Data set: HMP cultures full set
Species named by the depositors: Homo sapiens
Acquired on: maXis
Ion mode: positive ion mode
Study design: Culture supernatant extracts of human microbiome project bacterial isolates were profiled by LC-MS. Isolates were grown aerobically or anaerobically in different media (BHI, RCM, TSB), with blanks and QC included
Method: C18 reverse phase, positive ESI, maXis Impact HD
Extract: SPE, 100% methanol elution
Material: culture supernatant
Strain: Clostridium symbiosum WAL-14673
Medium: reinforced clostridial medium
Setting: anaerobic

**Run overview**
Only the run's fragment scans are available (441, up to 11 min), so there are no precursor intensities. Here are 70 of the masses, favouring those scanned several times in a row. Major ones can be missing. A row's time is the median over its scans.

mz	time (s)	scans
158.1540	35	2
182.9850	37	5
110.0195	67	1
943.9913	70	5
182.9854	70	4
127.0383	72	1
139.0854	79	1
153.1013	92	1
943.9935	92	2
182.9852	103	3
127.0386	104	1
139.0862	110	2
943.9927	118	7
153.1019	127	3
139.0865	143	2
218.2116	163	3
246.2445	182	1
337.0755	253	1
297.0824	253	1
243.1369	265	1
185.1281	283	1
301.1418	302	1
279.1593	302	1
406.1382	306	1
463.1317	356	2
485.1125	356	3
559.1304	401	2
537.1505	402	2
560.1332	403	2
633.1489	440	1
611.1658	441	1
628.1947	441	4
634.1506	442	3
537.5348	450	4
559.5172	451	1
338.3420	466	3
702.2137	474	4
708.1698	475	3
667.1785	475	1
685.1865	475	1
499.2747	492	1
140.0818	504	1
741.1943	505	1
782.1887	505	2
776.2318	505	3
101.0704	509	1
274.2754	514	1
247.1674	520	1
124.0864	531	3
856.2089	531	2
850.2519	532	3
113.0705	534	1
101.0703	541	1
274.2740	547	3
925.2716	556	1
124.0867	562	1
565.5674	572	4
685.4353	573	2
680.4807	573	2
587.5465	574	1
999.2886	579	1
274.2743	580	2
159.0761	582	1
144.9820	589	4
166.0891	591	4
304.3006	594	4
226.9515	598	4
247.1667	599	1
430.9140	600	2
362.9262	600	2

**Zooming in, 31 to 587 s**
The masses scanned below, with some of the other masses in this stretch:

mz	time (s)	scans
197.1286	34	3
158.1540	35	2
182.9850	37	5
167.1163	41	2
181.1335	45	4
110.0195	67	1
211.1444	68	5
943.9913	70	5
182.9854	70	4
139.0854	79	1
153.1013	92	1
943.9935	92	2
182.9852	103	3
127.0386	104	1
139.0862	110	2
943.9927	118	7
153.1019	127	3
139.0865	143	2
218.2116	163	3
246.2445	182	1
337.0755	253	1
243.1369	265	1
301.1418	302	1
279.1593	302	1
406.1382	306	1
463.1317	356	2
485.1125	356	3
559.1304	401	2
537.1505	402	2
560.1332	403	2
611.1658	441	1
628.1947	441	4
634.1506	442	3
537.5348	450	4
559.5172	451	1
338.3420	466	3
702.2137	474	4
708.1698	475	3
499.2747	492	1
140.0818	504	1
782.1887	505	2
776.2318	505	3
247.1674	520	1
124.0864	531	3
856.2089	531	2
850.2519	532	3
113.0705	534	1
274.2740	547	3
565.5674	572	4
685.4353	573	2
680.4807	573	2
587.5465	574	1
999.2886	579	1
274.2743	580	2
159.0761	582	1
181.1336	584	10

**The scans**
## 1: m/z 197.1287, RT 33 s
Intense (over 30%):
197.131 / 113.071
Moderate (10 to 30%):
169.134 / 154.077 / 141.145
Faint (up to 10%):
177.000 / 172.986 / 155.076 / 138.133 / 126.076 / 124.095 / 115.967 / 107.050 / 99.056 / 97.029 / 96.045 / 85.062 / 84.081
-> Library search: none. No formula scored well. Neutral losses: CO to 169.134. Small ions: 113.071 C5H9N2O+, 107.050 C7H7O+, 97.029 C5H5O2+, 96.045 C5H6NO+, 84.081 C5H10N+. Commonly read as 84.081 (lysine or pipecolate immonium), though other structures fit.

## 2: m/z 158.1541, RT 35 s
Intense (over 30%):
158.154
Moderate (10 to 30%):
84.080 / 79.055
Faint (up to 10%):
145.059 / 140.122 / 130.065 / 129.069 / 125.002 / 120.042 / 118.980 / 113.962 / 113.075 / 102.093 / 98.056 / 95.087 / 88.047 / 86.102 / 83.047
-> Tentative composition C9H20NO+.

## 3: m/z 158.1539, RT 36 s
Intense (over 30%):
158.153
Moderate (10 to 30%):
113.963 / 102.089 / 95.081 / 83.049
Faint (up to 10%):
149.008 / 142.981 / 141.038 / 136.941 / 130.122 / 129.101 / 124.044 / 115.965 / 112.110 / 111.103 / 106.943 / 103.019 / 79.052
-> Tentative composition C9H20NO+.

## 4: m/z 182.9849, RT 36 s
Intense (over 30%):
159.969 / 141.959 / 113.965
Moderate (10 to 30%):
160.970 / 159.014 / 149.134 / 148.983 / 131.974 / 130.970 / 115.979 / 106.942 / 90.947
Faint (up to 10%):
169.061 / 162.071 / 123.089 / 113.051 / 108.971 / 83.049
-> Likely inorganic or metal-containing ion. A better scan would help confirm this. Confidence 0.78.

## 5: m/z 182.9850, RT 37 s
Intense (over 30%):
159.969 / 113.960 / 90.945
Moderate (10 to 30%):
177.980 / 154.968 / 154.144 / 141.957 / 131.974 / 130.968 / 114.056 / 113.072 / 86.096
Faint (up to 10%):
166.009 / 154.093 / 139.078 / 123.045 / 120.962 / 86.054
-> Likely inorganic or metal-containing ion. A better scan would help confirm this. Confidence 0.78.

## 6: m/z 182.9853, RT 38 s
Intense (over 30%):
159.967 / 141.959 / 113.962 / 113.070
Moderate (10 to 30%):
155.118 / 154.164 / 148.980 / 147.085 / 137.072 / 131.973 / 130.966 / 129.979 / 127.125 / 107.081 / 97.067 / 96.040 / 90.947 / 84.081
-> Likely inorganic or metal-containing ion. A better scan would help confirm this. Confidence 0.78.

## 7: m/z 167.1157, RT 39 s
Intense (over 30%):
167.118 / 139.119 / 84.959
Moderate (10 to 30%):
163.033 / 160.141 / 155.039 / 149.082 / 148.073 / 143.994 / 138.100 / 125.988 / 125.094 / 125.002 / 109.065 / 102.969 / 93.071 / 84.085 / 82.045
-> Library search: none. No formula scored well. Neutral losses: CO to 139.119.

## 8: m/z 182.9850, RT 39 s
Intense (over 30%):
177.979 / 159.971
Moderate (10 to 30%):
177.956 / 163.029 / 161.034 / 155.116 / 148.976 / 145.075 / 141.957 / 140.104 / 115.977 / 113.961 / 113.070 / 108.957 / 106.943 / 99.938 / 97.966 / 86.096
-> Likely inorganic or metal-containing ion. A better scan would help confirm this. Confidence 0.78.

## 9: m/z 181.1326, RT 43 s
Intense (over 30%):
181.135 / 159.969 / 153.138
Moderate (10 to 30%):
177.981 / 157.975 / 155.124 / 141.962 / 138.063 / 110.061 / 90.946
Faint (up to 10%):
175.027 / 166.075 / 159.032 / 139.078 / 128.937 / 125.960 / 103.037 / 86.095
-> Tentative composition C10H17N2O+. A better scan would help confirm this.

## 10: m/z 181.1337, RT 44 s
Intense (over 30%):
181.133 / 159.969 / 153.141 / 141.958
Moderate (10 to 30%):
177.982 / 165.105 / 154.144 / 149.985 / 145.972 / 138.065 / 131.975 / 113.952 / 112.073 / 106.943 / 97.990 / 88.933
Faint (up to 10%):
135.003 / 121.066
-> Tentative composition C10H17N2O+. A better scan would help confirm this. Much of the strong signal is not assigned to this ion.

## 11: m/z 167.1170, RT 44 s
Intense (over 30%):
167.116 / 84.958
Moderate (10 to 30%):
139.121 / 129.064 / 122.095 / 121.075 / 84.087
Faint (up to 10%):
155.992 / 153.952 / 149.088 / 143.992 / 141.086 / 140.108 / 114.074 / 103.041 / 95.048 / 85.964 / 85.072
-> Tentative composition C9H15N2O+. A better scan would help confirm this.

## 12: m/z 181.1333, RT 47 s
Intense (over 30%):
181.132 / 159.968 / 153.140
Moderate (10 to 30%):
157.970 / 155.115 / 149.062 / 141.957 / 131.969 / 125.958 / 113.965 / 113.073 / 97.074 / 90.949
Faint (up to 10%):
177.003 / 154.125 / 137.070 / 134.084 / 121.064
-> Tentative composition C10H17N2O+. Much of the strong signal is not assigned to this ion.

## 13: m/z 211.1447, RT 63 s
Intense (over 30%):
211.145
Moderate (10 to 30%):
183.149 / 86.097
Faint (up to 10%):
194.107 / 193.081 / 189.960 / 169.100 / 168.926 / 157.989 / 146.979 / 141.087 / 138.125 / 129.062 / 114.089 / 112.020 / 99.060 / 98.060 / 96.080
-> [M+H]+ of C11H18N2O2; a weak lead is Cyclo(proline-leucine), CC(C)CC1NC(=O)C2CCCN2C1=O or something close to it. Confidence 0.52. Likely class: Carboxylic acids and derivatives.
Possible structures for C11H18N2O2 [M+H]+ (probability): Cyclo(proline-leucine), CC(C)CC1NC(=O)C2CCCN2C1=O (0.32); CCCCC1NC(=O)C2CCCN2C1=O (0.11); none of these (0.57)
Peak assignments: 86.097 C5H12N+; 96.080 C6H10N+; 98.060 C5H8NO+; 183.149 C10H19N2O+ loss of CO; 211.145 precursor

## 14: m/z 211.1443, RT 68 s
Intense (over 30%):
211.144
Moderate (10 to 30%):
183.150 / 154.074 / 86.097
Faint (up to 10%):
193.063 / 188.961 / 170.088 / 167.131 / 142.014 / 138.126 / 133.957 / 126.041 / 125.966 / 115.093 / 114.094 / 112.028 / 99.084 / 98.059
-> [M+H]+ of C11H18N2O2; a weak lead is Cyclo(proline-leucine), CC(C)CC1NC(=O)C2CCCN2C1=O or something close to it. Confidence 0.56. Likely class: Carboxylic acids and derivatives.
Peak assignments: 86.097 C5H12N+; 98.059 C5H8NO+; 126.041 C5H6N2O2+•; 138.126 C9H16N+ loss of C2H3NO2; 154.074 C7H10N2O2+•; 183.150 C10H19N2O+ loss of CO; 211.144 precursor

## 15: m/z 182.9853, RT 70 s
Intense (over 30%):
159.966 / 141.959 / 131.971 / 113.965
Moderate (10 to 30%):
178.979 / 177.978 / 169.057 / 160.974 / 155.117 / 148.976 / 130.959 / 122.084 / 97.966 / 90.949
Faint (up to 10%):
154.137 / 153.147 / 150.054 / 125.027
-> Likely inorganic or metal-containing ion. A better scan would help confirm this. Confidence 0.78.

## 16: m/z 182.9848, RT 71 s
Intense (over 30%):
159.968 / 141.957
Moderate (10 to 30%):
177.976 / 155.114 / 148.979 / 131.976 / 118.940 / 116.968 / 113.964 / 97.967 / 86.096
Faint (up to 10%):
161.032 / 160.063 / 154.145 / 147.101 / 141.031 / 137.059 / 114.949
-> Likely inorganic or metal-containing ion. A better scan would help confirm this. Confidence 0.78.

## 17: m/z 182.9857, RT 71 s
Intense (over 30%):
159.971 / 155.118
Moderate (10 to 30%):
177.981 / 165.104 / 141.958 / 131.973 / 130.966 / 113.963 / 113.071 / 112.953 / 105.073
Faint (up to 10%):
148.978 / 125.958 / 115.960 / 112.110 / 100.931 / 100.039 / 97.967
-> Likely inorganic or metal-containing ion. A better scan would help confirm this. Confidence 0.78.

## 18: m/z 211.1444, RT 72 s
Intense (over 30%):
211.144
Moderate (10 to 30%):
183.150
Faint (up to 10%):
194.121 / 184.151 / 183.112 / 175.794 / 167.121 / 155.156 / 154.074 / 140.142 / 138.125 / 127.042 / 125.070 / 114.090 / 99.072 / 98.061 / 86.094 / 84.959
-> Composition C11H19N2O2+; not identified further.

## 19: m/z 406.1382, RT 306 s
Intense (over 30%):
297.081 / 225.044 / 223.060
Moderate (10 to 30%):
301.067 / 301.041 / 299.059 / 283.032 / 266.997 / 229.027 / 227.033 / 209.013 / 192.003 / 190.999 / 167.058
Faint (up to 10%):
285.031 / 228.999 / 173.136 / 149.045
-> Tentative composition C20H19F3N3O3+. Another ion of the same compound would help confirm this. Confidence 0.68.
Peak assignments: 167.058 C8H9NO3+•; 192.003 C7H3F3O3+•; 225.044 C13H6FN2O+; 283.032 C12H6F3N2O3+; 297.081 C17H11F2N2O+; 301.041 C15H7F2N2O3+; 301.067 C17H11F2O3+

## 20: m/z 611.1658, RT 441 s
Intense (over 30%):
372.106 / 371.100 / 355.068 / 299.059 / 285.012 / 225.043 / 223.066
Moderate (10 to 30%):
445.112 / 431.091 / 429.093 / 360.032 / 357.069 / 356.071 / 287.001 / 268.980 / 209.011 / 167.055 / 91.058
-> Likely siloxane background ion. Confidence 0.95.

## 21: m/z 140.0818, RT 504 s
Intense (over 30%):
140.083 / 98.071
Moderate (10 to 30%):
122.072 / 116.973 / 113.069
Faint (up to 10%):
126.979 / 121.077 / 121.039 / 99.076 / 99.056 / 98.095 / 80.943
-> Tentative composition C6H10N3O+. The call may need more than this one scan. Confidence 0.84.
Peak assignments: 98.071 C4H8N3+ loss of C2H2O; 122.072 C6H8N3+ loss of H2O; 140.083 precursor

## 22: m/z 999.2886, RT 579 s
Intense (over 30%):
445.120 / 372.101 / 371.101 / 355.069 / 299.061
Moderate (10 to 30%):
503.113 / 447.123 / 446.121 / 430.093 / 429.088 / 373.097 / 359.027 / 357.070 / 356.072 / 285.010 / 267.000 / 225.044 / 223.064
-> Likely siloxane background ion. Confidence 0.95.

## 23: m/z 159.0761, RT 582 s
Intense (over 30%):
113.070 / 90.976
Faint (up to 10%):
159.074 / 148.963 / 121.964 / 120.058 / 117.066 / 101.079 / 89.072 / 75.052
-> Ion C6H11N2O3+, likely [M+H]+ of C6H10N2O3; structure open. Confidence 0.88.
Possible structures for C6H10N2O3 [M+H]+ (probability): 5-hydroxyectoine, CC1=NC(C(=O)O)C(O)CN1 (0.44); none of these (0.56)
Peak assignments: 113.070 C5H9N2O+ loss of CH2O2; 117.066 C4H9N2O2+ loss of C2H2O

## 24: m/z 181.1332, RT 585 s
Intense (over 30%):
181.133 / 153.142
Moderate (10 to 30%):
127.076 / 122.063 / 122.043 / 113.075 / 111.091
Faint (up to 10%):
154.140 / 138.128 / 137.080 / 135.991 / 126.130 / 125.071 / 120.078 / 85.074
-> Composition C10H17N2O+; not identified further. A better scan would help confirm this.

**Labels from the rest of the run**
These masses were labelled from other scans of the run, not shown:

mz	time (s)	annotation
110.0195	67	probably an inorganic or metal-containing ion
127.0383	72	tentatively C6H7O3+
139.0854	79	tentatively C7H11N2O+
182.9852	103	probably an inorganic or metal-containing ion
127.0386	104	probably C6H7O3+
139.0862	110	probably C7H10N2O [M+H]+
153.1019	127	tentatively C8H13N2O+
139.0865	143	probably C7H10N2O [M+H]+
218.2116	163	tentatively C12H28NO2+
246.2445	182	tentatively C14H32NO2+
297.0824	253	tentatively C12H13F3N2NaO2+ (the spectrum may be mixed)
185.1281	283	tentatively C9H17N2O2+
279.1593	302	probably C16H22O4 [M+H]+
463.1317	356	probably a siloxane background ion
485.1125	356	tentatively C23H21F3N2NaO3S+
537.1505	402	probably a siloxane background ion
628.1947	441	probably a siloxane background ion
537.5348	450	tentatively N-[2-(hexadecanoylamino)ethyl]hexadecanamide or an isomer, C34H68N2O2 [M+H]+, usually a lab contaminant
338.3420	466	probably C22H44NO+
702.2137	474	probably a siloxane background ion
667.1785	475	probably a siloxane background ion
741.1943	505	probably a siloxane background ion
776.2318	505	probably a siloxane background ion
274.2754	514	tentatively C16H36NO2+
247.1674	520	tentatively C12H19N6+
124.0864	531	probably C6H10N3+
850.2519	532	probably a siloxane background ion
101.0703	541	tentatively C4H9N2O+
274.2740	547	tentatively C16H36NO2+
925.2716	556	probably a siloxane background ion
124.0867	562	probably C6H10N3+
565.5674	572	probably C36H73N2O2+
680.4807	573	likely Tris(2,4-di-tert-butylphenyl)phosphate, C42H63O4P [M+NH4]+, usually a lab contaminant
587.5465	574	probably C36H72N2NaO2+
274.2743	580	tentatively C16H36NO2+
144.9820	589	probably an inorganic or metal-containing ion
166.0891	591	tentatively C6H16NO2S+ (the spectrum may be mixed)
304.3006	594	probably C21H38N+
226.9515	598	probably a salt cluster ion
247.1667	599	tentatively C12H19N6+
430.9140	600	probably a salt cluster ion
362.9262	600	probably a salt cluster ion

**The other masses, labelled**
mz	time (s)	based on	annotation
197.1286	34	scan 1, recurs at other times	unknown (perhaps background, or a peak's tail)
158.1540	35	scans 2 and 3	tentatively C9H20NO+
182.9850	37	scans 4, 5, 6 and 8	probably an inorganic or metal-containing ion
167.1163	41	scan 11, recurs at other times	tentatively C9H15N2O+ (perhaps background, or a peak's tail)
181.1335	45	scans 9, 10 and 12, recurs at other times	tentatively C10H17N2O+ (perhaps background, or a peak's tail)
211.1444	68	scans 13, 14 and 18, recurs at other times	tentatively Cyclo(proline-leucine) or an isomer, C11H18N2O2 [M+H]+ (perhaps background, or a peak's tail)
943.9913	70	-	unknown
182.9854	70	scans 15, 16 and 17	probably an inorganic or metal-containing ion
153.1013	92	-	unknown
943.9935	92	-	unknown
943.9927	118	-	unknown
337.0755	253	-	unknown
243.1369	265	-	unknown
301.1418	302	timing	probably [M+Na]+ of the molecule that gives 279.1593 (C16H22O4)
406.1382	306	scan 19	tentatively C20H19F3N3O3+
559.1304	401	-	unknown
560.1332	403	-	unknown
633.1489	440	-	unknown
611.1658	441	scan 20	probably a siloxane background ion
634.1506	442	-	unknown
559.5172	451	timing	probably [M+Na]+ of the molecule that gives 537.5348 (tentatively N-[2-(hexadecanoylamino)ethyl]hexadecanamide or an isomer), usually a lab contaminant
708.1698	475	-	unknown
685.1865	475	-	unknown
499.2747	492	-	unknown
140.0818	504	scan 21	tentatively C6H10N3O+
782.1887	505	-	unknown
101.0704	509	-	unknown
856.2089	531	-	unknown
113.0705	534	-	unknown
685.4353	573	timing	probably [M+Na]+ of the molecule that gives 680.4807 (likely Tris(2,4-di-tert-butylphenyl)phosphate), usually a lab contaminant
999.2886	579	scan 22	probably a siloxane background ion
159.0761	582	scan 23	probably C6H10N2O3 [M+H]+
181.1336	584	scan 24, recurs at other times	probably C10H17N2O+ (perhaps background, or a peak's tail)

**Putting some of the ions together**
- At 302 s, 2 masses probably come from one molecule, C16H22O4: 279.1593 [M+H]+ and 301.1418 [M+Na]+.
- At 450 s, 2 masses probably come from one molecule, tentatively N-[2-(hexadecanoylamino)ethyl]hexadecanamide or an isomer (C34H68N2O2), usually a lab contaminant: 537.5348 [M+H]+ and 559.5172 [M+Na]+.
- At 573 s, 2 masses probably come from one molecule, likely Tris(2,4-di-tert-butylphenyl)phosphate (C42H63O4P), usually a lab contaminant: 680.4807 [M+NH4]+ and 685.4353 [M+Na]+.